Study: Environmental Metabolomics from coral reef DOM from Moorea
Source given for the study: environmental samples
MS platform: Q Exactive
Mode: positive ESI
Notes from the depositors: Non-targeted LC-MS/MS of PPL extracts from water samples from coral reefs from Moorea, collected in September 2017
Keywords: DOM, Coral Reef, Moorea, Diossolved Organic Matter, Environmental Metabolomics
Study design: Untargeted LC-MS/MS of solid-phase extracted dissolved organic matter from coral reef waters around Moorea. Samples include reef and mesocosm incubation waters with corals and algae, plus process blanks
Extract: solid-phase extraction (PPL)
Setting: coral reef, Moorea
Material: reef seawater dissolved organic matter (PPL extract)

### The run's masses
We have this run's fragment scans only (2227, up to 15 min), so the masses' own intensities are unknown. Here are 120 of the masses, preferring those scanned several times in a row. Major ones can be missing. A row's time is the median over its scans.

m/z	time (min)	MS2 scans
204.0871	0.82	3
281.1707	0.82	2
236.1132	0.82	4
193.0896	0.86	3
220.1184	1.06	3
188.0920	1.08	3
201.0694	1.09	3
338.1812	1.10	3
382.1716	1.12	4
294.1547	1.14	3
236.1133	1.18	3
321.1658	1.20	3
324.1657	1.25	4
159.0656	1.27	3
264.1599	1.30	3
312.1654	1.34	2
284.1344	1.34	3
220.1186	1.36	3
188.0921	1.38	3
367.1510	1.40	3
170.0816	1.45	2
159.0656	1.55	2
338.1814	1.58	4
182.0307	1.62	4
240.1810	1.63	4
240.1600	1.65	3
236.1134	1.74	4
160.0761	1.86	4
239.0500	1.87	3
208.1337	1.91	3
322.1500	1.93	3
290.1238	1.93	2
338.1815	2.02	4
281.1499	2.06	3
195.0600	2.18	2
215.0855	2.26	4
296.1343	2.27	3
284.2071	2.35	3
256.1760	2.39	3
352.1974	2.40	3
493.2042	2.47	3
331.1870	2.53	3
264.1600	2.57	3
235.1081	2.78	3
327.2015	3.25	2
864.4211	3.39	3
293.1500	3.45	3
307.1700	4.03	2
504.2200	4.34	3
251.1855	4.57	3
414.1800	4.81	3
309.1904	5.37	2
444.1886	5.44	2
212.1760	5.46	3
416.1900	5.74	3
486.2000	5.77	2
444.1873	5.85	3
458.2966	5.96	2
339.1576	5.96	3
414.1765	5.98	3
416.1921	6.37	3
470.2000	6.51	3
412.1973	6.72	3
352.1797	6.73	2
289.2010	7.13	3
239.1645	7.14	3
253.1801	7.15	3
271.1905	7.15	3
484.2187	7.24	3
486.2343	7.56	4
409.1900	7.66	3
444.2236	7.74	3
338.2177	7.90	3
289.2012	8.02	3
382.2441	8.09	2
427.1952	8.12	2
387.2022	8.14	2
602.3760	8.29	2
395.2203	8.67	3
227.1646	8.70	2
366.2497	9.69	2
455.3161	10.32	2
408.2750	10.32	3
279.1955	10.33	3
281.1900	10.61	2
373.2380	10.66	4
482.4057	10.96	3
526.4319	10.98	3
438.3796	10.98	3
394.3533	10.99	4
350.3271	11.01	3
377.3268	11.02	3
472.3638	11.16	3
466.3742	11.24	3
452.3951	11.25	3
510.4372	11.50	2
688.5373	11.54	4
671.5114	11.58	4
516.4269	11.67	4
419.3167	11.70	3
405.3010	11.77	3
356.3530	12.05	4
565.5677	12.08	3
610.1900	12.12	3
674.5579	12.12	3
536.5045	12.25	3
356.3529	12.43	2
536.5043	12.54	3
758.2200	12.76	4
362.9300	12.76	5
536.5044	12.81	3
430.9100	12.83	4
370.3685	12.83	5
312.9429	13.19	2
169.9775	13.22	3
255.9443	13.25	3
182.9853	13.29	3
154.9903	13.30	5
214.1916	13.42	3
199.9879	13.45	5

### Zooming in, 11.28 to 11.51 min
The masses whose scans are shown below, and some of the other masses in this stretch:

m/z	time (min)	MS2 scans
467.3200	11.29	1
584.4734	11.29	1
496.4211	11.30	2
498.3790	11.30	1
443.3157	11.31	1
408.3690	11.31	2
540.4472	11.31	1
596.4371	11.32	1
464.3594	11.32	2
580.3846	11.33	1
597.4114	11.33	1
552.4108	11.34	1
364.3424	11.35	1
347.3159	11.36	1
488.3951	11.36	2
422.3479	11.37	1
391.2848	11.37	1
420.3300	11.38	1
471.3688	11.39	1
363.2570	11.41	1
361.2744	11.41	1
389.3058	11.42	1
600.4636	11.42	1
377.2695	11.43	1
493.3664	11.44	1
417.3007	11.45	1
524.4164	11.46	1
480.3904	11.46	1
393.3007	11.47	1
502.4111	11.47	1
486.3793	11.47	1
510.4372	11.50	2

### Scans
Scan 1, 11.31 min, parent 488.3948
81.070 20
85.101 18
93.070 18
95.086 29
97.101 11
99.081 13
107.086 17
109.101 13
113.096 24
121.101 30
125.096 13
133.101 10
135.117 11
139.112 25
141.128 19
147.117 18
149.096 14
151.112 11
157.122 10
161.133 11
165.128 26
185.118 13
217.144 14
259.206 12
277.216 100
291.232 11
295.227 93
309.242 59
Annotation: Tentative composition C27H54NO6+. This ion alone may not settle the call. (p = 0.72).
Annotated peaks: m/z 81.070 C6H9+; m/z 85.101 C6H13+; m/z 93.070 C7H9+; m/z 95.086 C7H11+; m/z 97.101 C7H13+; m/z 99.081 C6H11O+; m/z 107.086 C8H11+; m/z 109.101 C8H13+; m/z 113.096 C7H13O+; m/z 121.101 C9H13+; m/z 125.096 C8H13O+; m/z 133.101 C10H13+; m/z 135.117 C10H15+; m/z 139.112 C9H15O+; m/z 141.128 C9H17O+; m/z 147.117 C11H15+; m/z 149.096 C10H13O+; m/z 151.112 C10H15O+; m/z 157.122 C9H17O2+; m/z 161.133 C12H17+; m/z 165.128 C11H17O+; m/z 185.118 C10H17O3+; m/z 217.144 C11H21O4+; m/z 259.206 C18H27O+

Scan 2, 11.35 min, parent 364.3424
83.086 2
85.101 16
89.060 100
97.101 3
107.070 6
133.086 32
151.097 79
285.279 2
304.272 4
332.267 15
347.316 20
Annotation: [M+NH4]+ of C20H42O4; a weak lead is 2-[2-(2-tetradecoxyethoxy)ethoxy]ethanol, CCCCCCCCCCCCCCOCCOCCOCCO or something close to it. (p = 0.61). Likely class: Organooxygen compounds.
Annotated peaks: m/z 85.101 C6H13+; m/z 107.070 C4H11O3+; m/z 151.097 C6H15O4+; m/z 347.316 C20H43O4+ (loss of NH3)

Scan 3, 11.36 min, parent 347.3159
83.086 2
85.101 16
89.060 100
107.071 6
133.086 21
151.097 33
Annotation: Elutes with scan 2, and together they fit one molecule, C20H42O4, as [M+NH4]+ there and [M+H]+ here. So this ion is probably C20H43O4+.
Annotated peaks: m/z 85.101 C6H13+; m/z 107.071 C4H11O3+; m/z 151.097 C6H15O4+

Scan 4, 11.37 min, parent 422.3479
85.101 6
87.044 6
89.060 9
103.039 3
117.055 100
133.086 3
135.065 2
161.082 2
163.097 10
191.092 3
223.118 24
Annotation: [M+NH4]+ of C22H44O6; a weak lead is methyl 2-[2-[2-(2-tridecoxyethoxy)ethoxy]ethoxy]acetate, CCCCCCCCCCCCCOCCOCCOCCOCC(=O)OC or something close to it. (p = 0.62).
Annotated peaks: m/z 85.101 C6H13+; m/z 87.044 C4H7O2+; m/z 117.055 C5H9O3+; m/z 163.097 C7H15O4+; m/z 223.118 C9H19O6+

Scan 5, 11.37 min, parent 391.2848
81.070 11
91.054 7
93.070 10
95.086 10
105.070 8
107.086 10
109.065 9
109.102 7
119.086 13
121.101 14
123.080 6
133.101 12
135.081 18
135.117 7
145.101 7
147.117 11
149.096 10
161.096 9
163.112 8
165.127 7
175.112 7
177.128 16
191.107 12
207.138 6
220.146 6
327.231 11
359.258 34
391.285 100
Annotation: Composition C24H39O4+; not identified further. (p = 1.00).
Annotated peaks: m/z 81.070 C6H9+; m/z 91.054 C7H7+; m/z 93.070 C7H9+; m/z 95.086 C7H11+; m/z 105.070 C8H9+; m/z 107.086 C8H11+; m/z 109.065 C7H9O+; m/z 109.102 C8H13+; m/z 119.086 C9H11+; m/z 121.101 C9H13+; m/z 123.080 C8H11O+; m/z 133.101 C10H13+; m/z 135.081 C9H11O+; m/z 135.117 C10H15+; m/z 145.101 C11H13+; m/z 147.117 C11H15+; m/z 149.096 C10H13O+; m/z 161.096 C11H13O+; m/z 163.112 C11H15O+; m/z 165.127 C11H17O+; m/z 175.112 C12H15O+; m/z 177.128 C12H17O+; m/z 191.107 C12H15O2+; m/z 207.138 C13H19O2+; m/z 220.146 C14H20O2+•; m/z 359.258 C23H35O3+ (loss of CH4O); m/z 391.285 C24H39O4+ (precursor)

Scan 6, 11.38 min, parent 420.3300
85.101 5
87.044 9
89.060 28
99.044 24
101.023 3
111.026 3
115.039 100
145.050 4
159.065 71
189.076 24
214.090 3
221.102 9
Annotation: Low-mass fragments fit 159.065 C7H11O4+, 115.039 C5H7O3+, 99.044 C5H7O2+, 89.060 C4H9O2+, 87.044 C4H7O2+, 85.101 C6H13+.

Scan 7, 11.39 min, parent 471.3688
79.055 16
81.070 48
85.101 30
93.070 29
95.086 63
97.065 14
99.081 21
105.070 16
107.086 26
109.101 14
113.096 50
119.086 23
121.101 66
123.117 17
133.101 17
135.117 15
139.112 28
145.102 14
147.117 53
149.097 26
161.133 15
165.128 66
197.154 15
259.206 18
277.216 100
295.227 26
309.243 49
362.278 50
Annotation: Formula candidates: C27H51O6+, score 0.66. The first would be C27H50O6 as [M+H]+. If C27H51O6+: fragments: 309.243 C19H33O3+, 295.227 C18H31O3+, 259.206 C18H27O+, 197.154 C12H21O2+, 165.128 C11H17O+, 161.133 C12H17+, 149.097 C10H13O+, 147.117 C11H15+, 145.102 C11H13+, 139.112 C9H15O+, 135.117 C10H15+, 133.101 C10H13+, 123.117 C9H15+, 121.101 C9H13+, 119.086 C9H11+, 113.096 C7H13O+, 109.101 C8H13+, 107.086 C8H11+, 105.070 C8H9+, 99.081 C6H11O+, 97.065 C6H9O+, 95.086 C7H11+, 93.070 C7H9+, 85.101 C6H13+, 81.070 C6H9+, 79.055 C6H7+.

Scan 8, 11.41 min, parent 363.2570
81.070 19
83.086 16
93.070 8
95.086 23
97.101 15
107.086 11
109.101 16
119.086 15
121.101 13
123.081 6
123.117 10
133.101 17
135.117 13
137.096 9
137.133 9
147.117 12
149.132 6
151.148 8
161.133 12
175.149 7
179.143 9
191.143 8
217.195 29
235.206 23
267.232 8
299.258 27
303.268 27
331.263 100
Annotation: Low-mass fragments fit 161.133 C12H17+, 151.148 C11H19+, 149.132 C11H17+, 147.117 C11H15+, 137.133 C10H17+, 137.096 C9H13O+, 135.117 C10H15+, 133.101 C10H13+, 123.117 C9H15+, 123.081 C8H11O+, 121.101 C9H13+, 119.086 C9H11+, 109.101 C8H13+, 107.086 C8H11+, 97.101 C7H13+, 95.086 C7H11+, 93.070 C7H9+, 83.086 C6H11+, 81.070 C6H9+.

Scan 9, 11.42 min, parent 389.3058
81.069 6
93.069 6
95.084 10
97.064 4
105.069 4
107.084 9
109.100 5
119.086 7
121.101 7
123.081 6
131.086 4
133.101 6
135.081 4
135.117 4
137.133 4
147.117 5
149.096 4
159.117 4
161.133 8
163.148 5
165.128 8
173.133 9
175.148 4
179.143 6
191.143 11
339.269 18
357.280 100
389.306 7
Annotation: Composition C25H41O3+; not identified further. (p = 1.00).
Annotated peaks: m/z 119.086 C9H11+; m/z 121.101 C9H13+; m/z 123.081 C8H11O+; m/z 133.101 C10H13+; m/z 137.133 C10H17+; m/z 147.117 C11H15+; m/z 161.133 C12H17+; m/z 163.148 C12H19+; m/z 165.128 C11H17O+; m/z 173.133 C13H17+; m/z 179.143 C12H19O+; m/z 191.143 C13H19O+; m/z 339.269 C24H35O+; m/z 357.280 C24H37O2+ (loss of CH4O); m/z 389.306 C25H41O3+ (precursor)

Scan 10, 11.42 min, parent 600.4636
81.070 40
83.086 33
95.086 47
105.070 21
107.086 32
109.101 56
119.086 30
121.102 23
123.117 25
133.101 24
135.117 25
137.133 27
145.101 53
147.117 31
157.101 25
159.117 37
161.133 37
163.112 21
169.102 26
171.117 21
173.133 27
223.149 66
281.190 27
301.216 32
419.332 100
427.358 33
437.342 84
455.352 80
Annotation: Formula candidates: C37H62NO5+, score 0.89. If C37H62NO5+: peaks explained: 455.352 C30H47O3+, 437.342 C30H45O2+, 427.358 C29H47O2+, 301.216 C20H29O2+, 281.190 C20H25O+, 223.149 C17H19+, 173.133 C13H17+, 171.117 C13H15+, 169.102 C13H13+, 163.112 C11H15O+, 161.133 C12H17+, 159.117 C12H15+, 157.101 C12H13+, 147.117 C11H15+, 145.101 C11H13+, 137.133 C10H17+, 135.117 C10H15+, 133.101 C10H13+, 123.117 C9H15+, 121.102 C9H13+, 119.086 C9H11+, 109.101 C8H13+, 107.086 C8H11+, 105.070 C8H9+, 95.086 C7H11+, 83.086 C6H11+, 81.070 C6H9+.

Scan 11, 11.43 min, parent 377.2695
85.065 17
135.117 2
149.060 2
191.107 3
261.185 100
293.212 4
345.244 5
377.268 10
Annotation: Composition C23H37O4+; not identified further. (p = 0.99).
Annotated peaks: m/z 85.065 C5H9O+; m/z 261.185 C17H25O2+; m/z 345.244 C22H33O3+ (loss of CH4O); m/z 377.268 C23H37O4+ (precursor)

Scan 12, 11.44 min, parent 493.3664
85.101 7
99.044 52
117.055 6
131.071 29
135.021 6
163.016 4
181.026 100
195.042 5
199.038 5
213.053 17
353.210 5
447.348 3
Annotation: Formula candidates: C26H54O6P+, score 0.73. The first would be C26H53O6P as [M+H]+. If C26H54O6P+: assigned ions: 353.210 C16H34O6P+, 213.053 C6H14O6P+, 199.038 C5H12O6P+, 195.042 C6H12O5P+, 181.026 C5H10O5P+, 163.016 C5H8O4P+, 135.021 C4H8O3P+, 131.071 C6H11O3+, 117.055 C5H9O3+, 99.044 C5H7O2+, 85.101 C6H13+.

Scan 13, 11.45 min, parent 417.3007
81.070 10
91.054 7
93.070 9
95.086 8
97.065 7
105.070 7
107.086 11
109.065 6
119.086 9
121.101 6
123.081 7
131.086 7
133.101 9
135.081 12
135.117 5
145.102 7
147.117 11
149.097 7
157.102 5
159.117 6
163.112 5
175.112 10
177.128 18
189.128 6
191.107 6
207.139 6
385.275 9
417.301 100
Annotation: Composition C26H41O4+; not identified further. (p = 0.99).
Annotated peaks: m/z 81.070 C6H9+; m/z 91.054 C7H7+; m/z 93.070 C7H9+; m/z 95.086 C7H11+; m/z 97.065 C6H9O+; m/z 105.070 C8H9+; m/z 107.086 C8H11+; m/z 109.065 C7H9O+; m/z 119.086 C9H11+; m/z 121.101 C9H13+; m/z 123.081 C8H11O+; m/z 131.086 C10H11+; m/z 133.101 C10H13+; m/z 135.081 C9H11O+; m/z 135.117 C10H15+; m/z 145.102 C11H13+; m/z 147.117 C11H15+; m/z 149.097 C10H13O+; m/z 157.102 C12H13+; m/z 159.117 C12H15+; m/z 163.112 C11H15O+; m/z 175.112 C12H15O+; m/z 177.128 C12H17O+; m/z 189.128 C13H17O+; m/z 191.107 C12H15O2+; m/z 207.139 C13H19O2+; m/z 417.301 C26H41O4+ (precursor)

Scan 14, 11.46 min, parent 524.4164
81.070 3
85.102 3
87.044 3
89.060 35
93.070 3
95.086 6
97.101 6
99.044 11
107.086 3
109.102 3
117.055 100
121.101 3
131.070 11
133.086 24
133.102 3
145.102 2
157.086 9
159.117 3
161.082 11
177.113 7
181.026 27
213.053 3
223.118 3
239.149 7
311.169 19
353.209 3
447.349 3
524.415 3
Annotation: C27H58NO8+; most likely C27H54O8 as [M+NH4]+. No structure assigned. (p = 0.93).
Annotated peaks: m/z 95.086 C7H11+; m/z 97.101 C7H13+; m/z 99.044 C5H7O2+; m/z 117.055 C5H9O3+; m/z 131.070 C6H11O3+; m/z 157.086 C8H13O3+; m/z 161.082 C7H13O4+; m/z 239.149 C10H23O6+; m/z 524.415 C27H58NO8+ (precursor)
Ranked candidates for C27H54O8 [M+NH4]+: CCCCCCCCCCCCCCOCCOCCOCCOCCOCCOCC(=O)OC (in silico), p=0.21; other, p=0.79

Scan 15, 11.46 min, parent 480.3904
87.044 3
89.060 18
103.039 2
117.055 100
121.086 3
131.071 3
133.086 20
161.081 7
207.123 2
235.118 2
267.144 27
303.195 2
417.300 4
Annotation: C25H54NO7+; most likely C25H50O7 as [M+NH4]+. No structure assigned. (p = 0.98).
Annotated peaks: m/z 117.055 C5H9O3+; m/z 161.081 C7H13O4+; m/z 267.144 C11H23O7+
Ranked candidates for C25H50O7 [M+NH4]+: CCCCCCCCCCCCCCOCCOCCOCCOCCOCC(=O)OC (in silico), p=0.22; other, p=0.78

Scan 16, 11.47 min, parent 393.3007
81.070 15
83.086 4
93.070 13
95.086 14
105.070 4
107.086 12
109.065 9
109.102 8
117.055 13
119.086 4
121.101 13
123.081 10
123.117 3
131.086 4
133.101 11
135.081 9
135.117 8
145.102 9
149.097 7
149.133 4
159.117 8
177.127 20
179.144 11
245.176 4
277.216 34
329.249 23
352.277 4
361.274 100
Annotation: Composition C24H41O4+; not identified further. (p = 0.99).
Annotated peaks: m/z 81.070 C6H9+; m/z 83.086 C6H11+; m/z 93.070 C7H9+; m/z 95.086 C7H11+; m/z 105.070 C8H9+; m/z 107.086 C8H11+; m/z 109.065 C7H9O+; m/z 109.102 C8H13+; m/z 117.055 C5H9O3+; m/z 121.101 C9H13+; m/z 123.081 C8H11O+; m/z 131.086 C10H11+; m/z 133.101 C10H13+; m/z 135.081 C9H11O+; m/z 135.117 C10H15+; m/z 145.102 C11H13+; m/z 149.097 C10H13O+; m/z 149.133 C11H17+; m/z 159.117 C12H15+; m/z 177.127 C12H17O+; m/z 179.144 C12H19O+; m/z 277.216 C18H29O2+; m/z 361.274 C23H37O3+ (loss of CH4O)

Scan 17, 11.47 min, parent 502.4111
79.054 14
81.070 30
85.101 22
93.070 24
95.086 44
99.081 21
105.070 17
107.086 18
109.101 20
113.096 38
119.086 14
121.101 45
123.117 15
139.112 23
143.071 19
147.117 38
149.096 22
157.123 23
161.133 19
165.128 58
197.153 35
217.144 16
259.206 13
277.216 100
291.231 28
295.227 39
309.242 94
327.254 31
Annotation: Tentative composition C28H56NO6+. This ion alone may not settle the call. (p = 0.79).
Annotated peaks: m/z 79.054 C6H7+; m/z 81.070 C6H9+; m/z 85.101 C6H13+; m/z 93.070 C7H9+; m/z 95.086 C7H11+; m/z 99.081 C6H11O+; m/z 105.070 C8H9+; m/z 107.086 C8H11+; m/z 109.101 C8H13+; m/z 113.096 C7H13O+; m/z 119.086 C9H11+; m/z 121.101 C9H13+; m/z 123.117 C9H15+; m/z 139.112 C9H15O+; m/z 143.071 C7H11O3+; m/z 147.117 C11H15+; m/z 149.096 C10H13O+; m/z 157.123 C9H17O2+; m/z 161.133 C12H17+; m/z 165.128 C11H17O+; m/z 197.153 C12H21O2+; m/z 217.144 C11H21O4+; m/z 259.206 C18H27O+; m/z 327.254 C19H35O4+

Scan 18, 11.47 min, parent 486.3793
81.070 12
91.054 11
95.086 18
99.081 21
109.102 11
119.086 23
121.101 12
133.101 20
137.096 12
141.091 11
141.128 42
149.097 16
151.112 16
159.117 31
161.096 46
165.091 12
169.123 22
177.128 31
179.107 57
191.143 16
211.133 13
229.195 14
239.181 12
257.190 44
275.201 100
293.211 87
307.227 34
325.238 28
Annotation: C27H52NO6+; most likely C27H48O6 as [M+NH4]+. No structure assigned. A better scan would help confirm this. (p = 0.91).
Annotated peaks: m/z 81.070 C6H9+; m/z 91.054 C7H7+; m/z 95.086 C7H11+; m/z 99.081 C6H11O+; m/z 109.102 C8H13+; m/z 119.086 C9H11+; m/z 121.101 C9H13+; m/z 133.101 C10H13+; m/z 137.096 C9H13O+; m/z 141.091 C8H13O2+; m/z 141.128 C9H17O+; m/z 149.097 C10H13O+; m/z 151.112 C10H15O+; m/z 159.117 C12H15+; m/z 161.096 C11H13O+; m/z 165.091 C10H13O2+; m/z 169.123 C10H17O2+; m/z 177.128 C12H17O+; m/z 179.107 C11H15O2+; m/z 191.143 C13H19O+; m/z 211.133 C12H19O3+; m/z 229.195 C17H25+; m/z 239.181 C18H23+; m/z 257.190 C18H25O+; m/z 325.238 C19H33O4+

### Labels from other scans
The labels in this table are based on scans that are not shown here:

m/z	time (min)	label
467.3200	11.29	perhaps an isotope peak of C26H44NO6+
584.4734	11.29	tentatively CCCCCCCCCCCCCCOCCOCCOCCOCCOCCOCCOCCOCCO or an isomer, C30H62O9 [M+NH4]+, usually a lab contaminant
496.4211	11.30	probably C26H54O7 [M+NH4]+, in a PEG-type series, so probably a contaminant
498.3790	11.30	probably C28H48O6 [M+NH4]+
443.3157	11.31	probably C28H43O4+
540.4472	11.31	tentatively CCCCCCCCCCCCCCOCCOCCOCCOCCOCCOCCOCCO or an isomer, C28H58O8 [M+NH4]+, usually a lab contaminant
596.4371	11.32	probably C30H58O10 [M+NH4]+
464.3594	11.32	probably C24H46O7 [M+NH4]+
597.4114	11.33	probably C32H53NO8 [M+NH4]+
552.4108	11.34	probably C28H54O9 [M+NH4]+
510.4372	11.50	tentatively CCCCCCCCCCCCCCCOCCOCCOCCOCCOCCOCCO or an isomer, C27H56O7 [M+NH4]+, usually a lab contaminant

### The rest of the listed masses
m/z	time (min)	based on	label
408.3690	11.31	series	probably an ethoxylated polymer, one of a series with steps of C2H4O
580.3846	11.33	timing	probably [M+H]+ of the molecule that gives 597.4114 (C32H53NO8)
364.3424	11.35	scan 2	tentatively 2-[2-(2-tetradecoxyethoxy)ethoxy]ethanol or an isomer, C20H42O4 [M+NH4]+, usually a lab contaminant
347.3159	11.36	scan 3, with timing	probably [M+H]+ of the molecule that gives 364.3424 (tentatively 2-[2-(2-tetradecoxyethoxy)ethoxy]ethanol or an isomer), usually a lab contaminant
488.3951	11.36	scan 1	tentatively C27H54NO6+
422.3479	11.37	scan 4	tentatively methyl 2-[2-[2-(2-tridecoxyethoxy)ethoxy]ethoxy]acetate or an isomer, C22H44O6 [M+NH4]+, usually a lab contaminant
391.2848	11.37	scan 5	C24H39O4+
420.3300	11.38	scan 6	no label
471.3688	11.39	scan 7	no label
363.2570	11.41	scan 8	no label
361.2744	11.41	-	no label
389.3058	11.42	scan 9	C25H41O3+
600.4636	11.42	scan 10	no label
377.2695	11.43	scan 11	C23H37O4+
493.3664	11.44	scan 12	no label
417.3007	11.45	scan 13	C26H41O4+
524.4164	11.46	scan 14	probably C27H54O8 [M+NH4]+
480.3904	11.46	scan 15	probably C25H50O7 [M+NH4]+
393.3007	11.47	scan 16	C24H41O4+
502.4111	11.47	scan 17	tentatively C28H56NO6+
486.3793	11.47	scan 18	probably C27H48O6 [M+NH4]+

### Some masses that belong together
- At 11.33 min, 2 masses probably come from one molecule, C32H53NO8: 597.4114 [M+NH4]+ and 580.3846 [M+H]+.
- At 11.35 min, 2 masses probably come from one molecule, tentatively 2-[2-(2-tetradecoxyethoxy)ethoxy]ethanol or an isomer (C20H42O4), usually a lab contaminant: 364.3424 [M+NH4]+ and 347.3159 [M+H]+.